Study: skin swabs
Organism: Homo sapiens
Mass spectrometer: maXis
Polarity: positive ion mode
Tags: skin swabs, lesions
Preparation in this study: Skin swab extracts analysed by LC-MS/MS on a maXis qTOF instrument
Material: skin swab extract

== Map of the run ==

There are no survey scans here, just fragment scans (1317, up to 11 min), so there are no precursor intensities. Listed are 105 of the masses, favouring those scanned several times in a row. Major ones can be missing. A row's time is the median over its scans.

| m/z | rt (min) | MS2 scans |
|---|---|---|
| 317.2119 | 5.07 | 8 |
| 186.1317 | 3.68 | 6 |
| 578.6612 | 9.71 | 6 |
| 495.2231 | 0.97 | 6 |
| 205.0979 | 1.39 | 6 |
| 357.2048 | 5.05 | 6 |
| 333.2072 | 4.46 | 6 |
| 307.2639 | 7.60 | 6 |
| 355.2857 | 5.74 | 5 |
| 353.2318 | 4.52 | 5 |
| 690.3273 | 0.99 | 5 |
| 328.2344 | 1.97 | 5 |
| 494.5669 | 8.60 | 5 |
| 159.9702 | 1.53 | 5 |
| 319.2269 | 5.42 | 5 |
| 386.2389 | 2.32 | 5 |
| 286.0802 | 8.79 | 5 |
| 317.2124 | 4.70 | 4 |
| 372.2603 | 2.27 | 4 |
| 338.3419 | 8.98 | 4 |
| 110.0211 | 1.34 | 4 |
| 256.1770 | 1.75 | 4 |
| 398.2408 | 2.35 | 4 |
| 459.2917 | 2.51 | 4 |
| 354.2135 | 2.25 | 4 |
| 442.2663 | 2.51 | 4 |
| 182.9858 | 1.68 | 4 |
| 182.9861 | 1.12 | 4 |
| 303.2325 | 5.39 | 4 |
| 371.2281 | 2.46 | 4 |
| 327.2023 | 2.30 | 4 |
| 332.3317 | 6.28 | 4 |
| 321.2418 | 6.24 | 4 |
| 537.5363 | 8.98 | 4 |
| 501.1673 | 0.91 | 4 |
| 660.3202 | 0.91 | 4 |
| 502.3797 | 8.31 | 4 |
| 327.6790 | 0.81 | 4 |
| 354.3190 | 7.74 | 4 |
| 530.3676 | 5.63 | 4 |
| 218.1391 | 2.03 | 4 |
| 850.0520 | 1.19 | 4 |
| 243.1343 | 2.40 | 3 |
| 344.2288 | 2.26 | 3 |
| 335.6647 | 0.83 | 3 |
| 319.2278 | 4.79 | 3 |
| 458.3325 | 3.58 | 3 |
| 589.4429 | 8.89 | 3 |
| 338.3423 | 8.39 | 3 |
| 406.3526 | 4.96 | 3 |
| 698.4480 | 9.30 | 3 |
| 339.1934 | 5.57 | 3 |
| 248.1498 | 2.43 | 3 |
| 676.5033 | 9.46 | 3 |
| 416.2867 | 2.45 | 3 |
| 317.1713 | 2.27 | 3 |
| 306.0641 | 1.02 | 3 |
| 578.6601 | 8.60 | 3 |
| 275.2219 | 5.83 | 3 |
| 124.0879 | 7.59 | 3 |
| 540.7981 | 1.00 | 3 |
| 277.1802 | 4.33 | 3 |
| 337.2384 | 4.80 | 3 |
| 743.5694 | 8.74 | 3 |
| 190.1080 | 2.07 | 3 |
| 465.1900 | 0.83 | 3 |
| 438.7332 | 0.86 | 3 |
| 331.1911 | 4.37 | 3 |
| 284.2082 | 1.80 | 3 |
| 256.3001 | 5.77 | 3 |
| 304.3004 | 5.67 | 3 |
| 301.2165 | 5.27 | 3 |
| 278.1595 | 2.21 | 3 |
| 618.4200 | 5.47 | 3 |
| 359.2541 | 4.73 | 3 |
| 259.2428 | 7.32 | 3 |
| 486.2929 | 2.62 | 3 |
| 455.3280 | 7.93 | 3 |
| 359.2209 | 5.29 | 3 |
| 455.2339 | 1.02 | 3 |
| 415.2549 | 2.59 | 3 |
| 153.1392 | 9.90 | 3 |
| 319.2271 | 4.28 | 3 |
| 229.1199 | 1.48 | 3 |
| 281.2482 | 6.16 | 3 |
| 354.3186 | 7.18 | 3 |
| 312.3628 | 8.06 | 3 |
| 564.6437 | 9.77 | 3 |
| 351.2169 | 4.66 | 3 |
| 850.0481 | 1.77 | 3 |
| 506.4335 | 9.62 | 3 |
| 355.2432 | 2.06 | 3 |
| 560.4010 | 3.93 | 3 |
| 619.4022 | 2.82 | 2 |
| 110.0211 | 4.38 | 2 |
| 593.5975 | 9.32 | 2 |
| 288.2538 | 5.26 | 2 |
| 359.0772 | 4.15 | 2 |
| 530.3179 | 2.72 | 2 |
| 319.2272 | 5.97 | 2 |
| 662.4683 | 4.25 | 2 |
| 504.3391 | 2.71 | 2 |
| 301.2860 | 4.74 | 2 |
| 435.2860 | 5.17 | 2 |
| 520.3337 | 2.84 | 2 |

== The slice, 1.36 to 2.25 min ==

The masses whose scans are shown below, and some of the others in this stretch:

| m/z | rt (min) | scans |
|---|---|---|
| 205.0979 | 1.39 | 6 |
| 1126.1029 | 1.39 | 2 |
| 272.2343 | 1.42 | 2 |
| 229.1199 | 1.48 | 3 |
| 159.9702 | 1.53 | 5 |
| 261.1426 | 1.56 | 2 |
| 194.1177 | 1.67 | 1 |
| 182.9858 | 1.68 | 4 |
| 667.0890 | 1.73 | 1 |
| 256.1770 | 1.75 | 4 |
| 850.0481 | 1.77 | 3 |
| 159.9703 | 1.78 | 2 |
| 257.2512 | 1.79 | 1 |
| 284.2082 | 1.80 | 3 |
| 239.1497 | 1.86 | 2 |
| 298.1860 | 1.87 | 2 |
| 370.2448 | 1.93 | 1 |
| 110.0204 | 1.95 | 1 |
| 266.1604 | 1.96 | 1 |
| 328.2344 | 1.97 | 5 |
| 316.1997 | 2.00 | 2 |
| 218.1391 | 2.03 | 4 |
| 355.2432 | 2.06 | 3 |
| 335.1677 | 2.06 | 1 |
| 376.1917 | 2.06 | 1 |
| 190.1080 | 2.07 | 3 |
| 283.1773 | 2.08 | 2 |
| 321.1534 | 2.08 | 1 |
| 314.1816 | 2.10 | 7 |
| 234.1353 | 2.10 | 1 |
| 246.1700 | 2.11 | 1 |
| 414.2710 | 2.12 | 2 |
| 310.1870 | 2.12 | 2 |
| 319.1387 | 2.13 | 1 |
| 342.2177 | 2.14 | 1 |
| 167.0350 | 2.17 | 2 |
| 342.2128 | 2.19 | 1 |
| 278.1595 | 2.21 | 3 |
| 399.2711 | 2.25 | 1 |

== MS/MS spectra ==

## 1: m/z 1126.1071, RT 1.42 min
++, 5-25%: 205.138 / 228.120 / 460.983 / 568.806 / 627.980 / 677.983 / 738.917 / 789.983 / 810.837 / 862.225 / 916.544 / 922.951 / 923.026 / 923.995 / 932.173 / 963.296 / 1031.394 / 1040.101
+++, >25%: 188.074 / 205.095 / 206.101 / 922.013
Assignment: Losses from the precursor: C3H2O3 to 1040.101, C8H13NO5 to 923.026. No confident formula. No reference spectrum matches.

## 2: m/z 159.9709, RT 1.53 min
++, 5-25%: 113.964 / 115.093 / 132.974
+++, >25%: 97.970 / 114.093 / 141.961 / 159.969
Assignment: Best ion formula, uncertain: C4H2NO4S+. This scan alone may not settle the call. Estimated probability 0.78.
Peak formulas, by exact mass:
  159.969 = precursor
  141.961 = C4NO3S+ (H2O lost)
  113.964 = C3NO2S+ (CH2O2 lost)
  97.970 = C3NOS+ (CH2O3 lost)

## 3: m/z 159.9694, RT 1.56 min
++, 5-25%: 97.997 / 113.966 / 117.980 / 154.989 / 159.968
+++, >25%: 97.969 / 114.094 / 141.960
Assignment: Best ion formula, uncertain: C4H2NO4S+. This scan alone may not settle the call. Estimated probability 0.80.
Peak formulas, by exact mass:
  159.968 = precursor
  141.960 = C4NO3S+ (H2O lost)
  97.969 = C3NOS+ (CH2O3 lost)

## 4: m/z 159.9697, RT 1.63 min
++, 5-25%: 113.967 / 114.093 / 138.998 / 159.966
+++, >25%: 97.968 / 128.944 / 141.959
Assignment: Best ion formula, uncertain: C4H2NO4S+. This scan alone may not settle the call.

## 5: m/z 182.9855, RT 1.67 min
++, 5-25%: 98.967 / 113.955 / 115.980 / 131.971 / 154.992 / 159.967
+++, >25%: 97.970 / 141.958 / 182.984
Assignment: Likely inorganic or metal-containing ion. This scan alone may not settle the call. Estimated probability 0.78.

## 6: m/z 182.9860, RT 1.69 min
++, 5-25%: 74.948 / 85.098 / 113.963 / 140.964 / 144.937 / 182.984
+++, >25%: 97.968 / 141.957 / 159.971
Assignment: Likely inorganic or metal-containing ion. Estimated probability 0.80.

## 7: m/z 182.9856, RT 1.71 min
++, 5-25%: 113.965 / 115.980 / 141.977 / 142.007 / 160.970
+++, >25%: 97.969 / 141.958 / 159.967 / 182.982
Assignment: Likely inorganic or metal-containing ion. Estimated probability 0.80.

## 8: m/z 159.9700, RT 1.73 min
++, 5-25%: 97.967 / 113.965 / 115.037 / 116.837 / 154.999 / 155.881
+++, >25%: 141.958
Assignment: Best ion formula, uncertain: C4H2NO4S+. This scan alone may not settle the call. Estimated probability 0.80.
Peak formulas, by exact mass:
  141.958 = C4NO3S+ (H2O lost)
  113.965 = C3NO2S+ (CH2O2 lost)

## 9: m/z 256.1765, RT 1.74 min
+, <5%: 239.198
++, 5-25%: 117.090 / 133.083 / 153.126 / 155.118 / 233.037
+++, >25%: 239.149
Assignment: Ion formula C10H26NO6+; adduct and structure open. This scan alone may not settle the call. Estimated probability 0.92.
Peak formulas, by exact mass:
  239.149 = C10H23O6+ (NH3 lost)
  117.090 = C6H13O2+

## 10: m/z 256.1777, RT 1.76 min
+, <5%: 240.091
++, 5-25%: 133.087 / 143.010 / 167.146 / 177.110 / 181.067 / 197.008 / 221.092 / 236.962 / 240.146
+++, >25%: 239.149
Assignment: Likely pentaethylene glycol, OCCOCCOCCOCCOCCO (C10H22O6, [M+NH4]+). This scan alone may not settle the call. Estimated probability 0.74.
Chance of each structure for C10H22O6 [M+NH4]+:
  pentaethylene glycol, OCCOCCOCCOCCOCCO: 0.74
  something else: 0.26
Peak formulas, by exact mass:
  240.146 = C9H22NO6+ (CH4 lost)
  239.149 = C10H23O6+ (NH3 lost)
  177.110 = C8H17O4+ (piece *CCOCCOCCOCCO)
  133.087 = C6H13O3+ (piece *CCOCCOCCO)

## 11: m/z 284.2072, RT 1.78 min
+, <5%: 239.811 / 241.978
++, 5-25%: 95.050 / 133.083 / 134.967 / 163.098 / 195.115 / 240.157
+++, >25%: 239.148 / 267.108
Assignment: Likely formula C12H26O6 ([M+NH4]+, ion C12H30NO6+). Estimated probability 0.85. Likely class: Organooxygen compounds. This scan alone may not settle the call.
Chance of each structure for C12H26O6 [M+NH4]+:
  3,6,9,12,15-Pentaoxaheptadecan-1-ol, CCOCCOCCOCCOCCOCCO: 0.49
  something else: 0.51
Peak formulas, by exact mass:
  239.148 = C10H23O6+ (C2H7N lost)
  95.050 = C6H7O+

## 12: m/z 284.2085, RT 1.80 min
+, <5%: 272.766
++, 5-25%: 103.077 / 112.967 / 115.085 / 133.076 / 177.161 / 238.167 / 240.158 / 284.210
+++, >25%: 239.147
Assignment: Likely formula C12H26O6 ([M+NH4]+, ion C12H30NO6+). This scan alone may not settle the call. Estimated probability 0.85.
Chance of each structure for C12H26O6 [M+NH4]+:
  3,6,9,12,15-Pentaoxaheptadecan-1-ol, CCOCCOCCOCCOCCOCCO: 0.49
  something else: 0.51
Peak formulas, by exact mass:
  239.147 = C10H23O6+ (C2H7N lost)
  238.167 = C10H24NO5+ (C2H6O lost)
  103.077 = C5H11O2+

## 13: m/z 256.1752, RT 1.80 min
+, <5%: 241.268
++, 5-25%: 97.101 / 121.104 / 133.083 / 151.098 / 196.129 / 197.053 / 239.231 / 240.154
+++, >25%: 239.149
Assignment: Likely pentaethylene glycol, OCCOCCOCCOCCOCCO (C10H22O6, [M+NH4]+). This scan alone may not settle the call. Estimated probability 0.82.
Chance of each structure for C10H22O6 [M+NH4]+:
  pentaethylene glycol, OCCOCCOCCOCCOCCO: 0.82
  something else: 0.18
Peak formulas, by exact mass:
  239.149 = C10H23O6+ (NH3 lost)
  97.101 = C7H13+

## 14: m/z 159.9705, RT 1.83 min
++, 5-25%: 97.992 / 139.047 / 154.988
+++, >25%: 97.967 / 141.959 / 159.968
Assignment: Best ion formula, uncertain: C4H2NO4S+. This scan alone may not settle the call.

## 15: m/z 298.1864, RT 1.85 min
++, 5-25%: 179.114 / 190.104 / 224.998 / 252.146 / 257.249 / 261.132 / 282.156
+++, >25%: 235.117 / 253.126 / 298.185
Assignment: Losses from the precursor: C2H7N to 253.126, C2H6O to 252.146. Ranked ion formulas (unconfirmed): C12H28NO7+, score 0.22. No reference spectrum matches.

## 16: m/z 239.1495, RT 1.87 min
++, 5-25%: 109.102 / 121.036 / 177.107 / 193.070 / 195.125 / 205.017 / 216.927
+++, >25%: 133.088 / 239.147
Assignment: Ion formula C10H23O6+; adduct and structure open. This scan alone may not settle the call.

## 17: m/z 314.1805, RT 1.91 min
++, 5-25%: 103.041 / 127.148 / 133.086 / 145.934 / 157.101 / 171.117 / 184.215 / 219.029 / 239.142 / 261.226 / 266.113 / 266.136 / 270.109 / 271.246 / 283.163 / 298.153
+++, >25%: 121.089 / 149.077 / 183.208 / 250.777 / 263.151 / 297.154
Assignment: Best ion formula, uncertain: C12H28NO8+. This scan alone may not settle the call.

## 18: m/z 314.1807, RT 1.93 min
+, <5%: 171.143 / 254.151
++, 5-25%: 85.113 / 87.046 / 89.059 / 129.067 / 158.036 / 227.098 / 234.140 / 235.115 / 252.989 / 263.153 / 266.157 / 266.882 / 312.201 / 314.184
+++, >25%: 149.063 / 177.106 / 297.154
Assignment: Ion formula C12H28NO8+; adduct and structure open. This scan alone may not settle the call. Some main peaks are unassigned, so the spectrum may be mixed.

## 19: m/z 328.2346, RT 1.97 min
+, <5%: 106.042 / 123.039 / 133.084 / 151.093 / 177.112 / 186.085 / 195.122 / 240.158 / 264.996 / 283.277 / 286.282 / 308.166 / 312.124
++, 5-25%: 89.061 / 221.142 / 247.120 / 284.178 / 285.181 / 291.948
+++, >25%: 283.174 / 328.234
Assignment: Best ion formula, uncertain: C14H34NO7+. This scan alone may not settle the call. Estimated probability 0.57.
Chance of each structure for C14H30O7 [M+NH4]+:
  CCOCCOCCOCCOCCOCCOCCO: 0.33
  something else: 0.67
Peak formulas, by exact mass:
  328.234 = precursor
  283.174 = C12H27O7+ (C2H7N lost)
  240.158 = C13H22NO3+
  195.122 = C8H19O5+
  89.061 = C4H9O2+

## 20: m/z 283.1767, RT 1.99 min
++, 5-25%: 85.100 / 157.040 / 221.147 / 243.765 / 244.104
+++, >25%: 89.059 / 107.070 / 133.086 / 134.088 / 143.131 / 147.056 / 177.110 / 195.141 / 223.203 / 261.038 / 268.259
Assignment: [M+H]+ of C12H26O7; a weak lead is Hexaethylene glycol, OCCOCCOCCOCCOCCOCCO or something close to it.

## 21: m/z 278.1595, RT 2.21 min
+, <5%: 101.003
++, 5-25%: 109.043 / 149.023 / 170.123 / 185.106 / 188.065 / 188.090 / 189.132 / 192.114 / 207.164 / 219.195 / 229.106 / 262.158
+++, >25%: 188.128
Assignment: Ranked ion formulas (unconfirmed): C12H24NO6+, score 0.28. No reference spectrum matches.

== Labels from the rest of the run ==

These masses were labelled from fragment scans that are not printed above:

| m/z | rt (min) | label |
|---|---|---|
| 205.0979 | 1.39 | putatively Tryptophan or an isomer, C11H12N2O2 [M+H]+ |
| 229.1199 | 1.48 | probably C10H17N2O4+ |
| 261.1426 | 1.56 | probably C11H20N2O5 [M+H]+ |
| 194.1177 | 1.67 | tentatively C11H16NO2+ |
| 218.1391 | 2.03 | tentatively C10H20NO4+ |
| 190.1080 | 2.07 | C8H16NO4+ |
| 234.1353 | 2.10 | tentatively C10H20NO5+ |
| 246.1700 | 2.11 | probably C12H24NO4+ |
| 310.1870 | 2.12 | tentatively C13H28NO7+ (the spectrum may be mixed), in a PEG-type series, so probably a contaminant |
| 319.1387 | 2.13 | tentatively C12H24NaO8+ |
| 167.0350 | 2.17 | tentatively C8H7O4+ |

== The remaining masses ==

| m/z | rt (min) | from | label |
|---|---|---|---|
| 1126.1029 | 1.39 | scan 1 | not assigned |
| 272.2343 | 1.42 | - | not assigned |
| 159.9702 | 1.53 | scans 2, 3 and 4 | tentatively C4H2NO4S+ |
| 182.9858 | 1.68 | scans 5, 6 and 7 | probably an inorganic or metal-containing ion |
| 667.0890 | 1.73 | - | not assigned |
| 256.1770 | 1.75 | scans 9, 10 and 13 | likely pentaethylene glycol, C10H22O6 [M+NH4]+, usually a lab contaminant |
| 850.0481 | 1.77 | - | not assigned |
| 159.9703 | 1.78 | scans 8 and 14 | tentatively C4H2NO4S+ |
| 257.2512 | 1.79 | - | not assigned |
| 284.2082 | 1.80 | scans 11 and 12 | probably C12H26O6 [M+NH4]+, in a PEG-type series, so probably a contaminant |
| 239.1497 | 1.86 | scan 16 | probably C10H23O6+, in a PEG-type series, so probably a contaminant |
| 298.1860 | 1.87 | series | probably an ethoxylated polymer, one of a series 44.026 Da apart in neutral mass |
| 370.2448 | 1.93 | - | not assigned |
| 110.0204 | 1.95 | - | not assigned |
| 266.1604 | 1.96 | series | probably an ethoxylated polymer, one of a series 44.026 Da apart in neutral mass |
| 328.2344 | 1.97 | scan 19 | tentatively C14H34NO7+, in a PEG-type series, so probably a contaminant |
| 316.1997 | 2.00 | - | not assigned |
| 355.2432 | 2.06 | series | probably an ethoxylated polymer, one of a series 44.026 Da apart in neutral mass |
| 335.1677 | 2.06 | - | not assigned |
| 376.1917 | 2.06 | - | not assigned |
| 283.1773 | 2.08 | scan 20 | tentatively Hexaethylene glycol or an isomer, C12H26O7 [M+H]+, usually a lab contaminant |
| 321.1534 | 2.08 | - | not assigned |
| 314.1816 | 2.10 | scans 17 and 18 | tentatively C12H28NO8+ |
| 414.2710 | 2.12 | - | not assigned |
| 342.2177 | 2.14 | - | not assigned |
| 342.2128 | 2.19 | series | probably an ethoxylated polymer, one of a series 44.026 Da apart in neutral mass |
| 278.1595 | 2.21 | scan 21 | not assigned |
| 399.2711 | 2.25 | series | probably an ethoxylated polymer, one of a series 44.026 Da apart in neutral mass |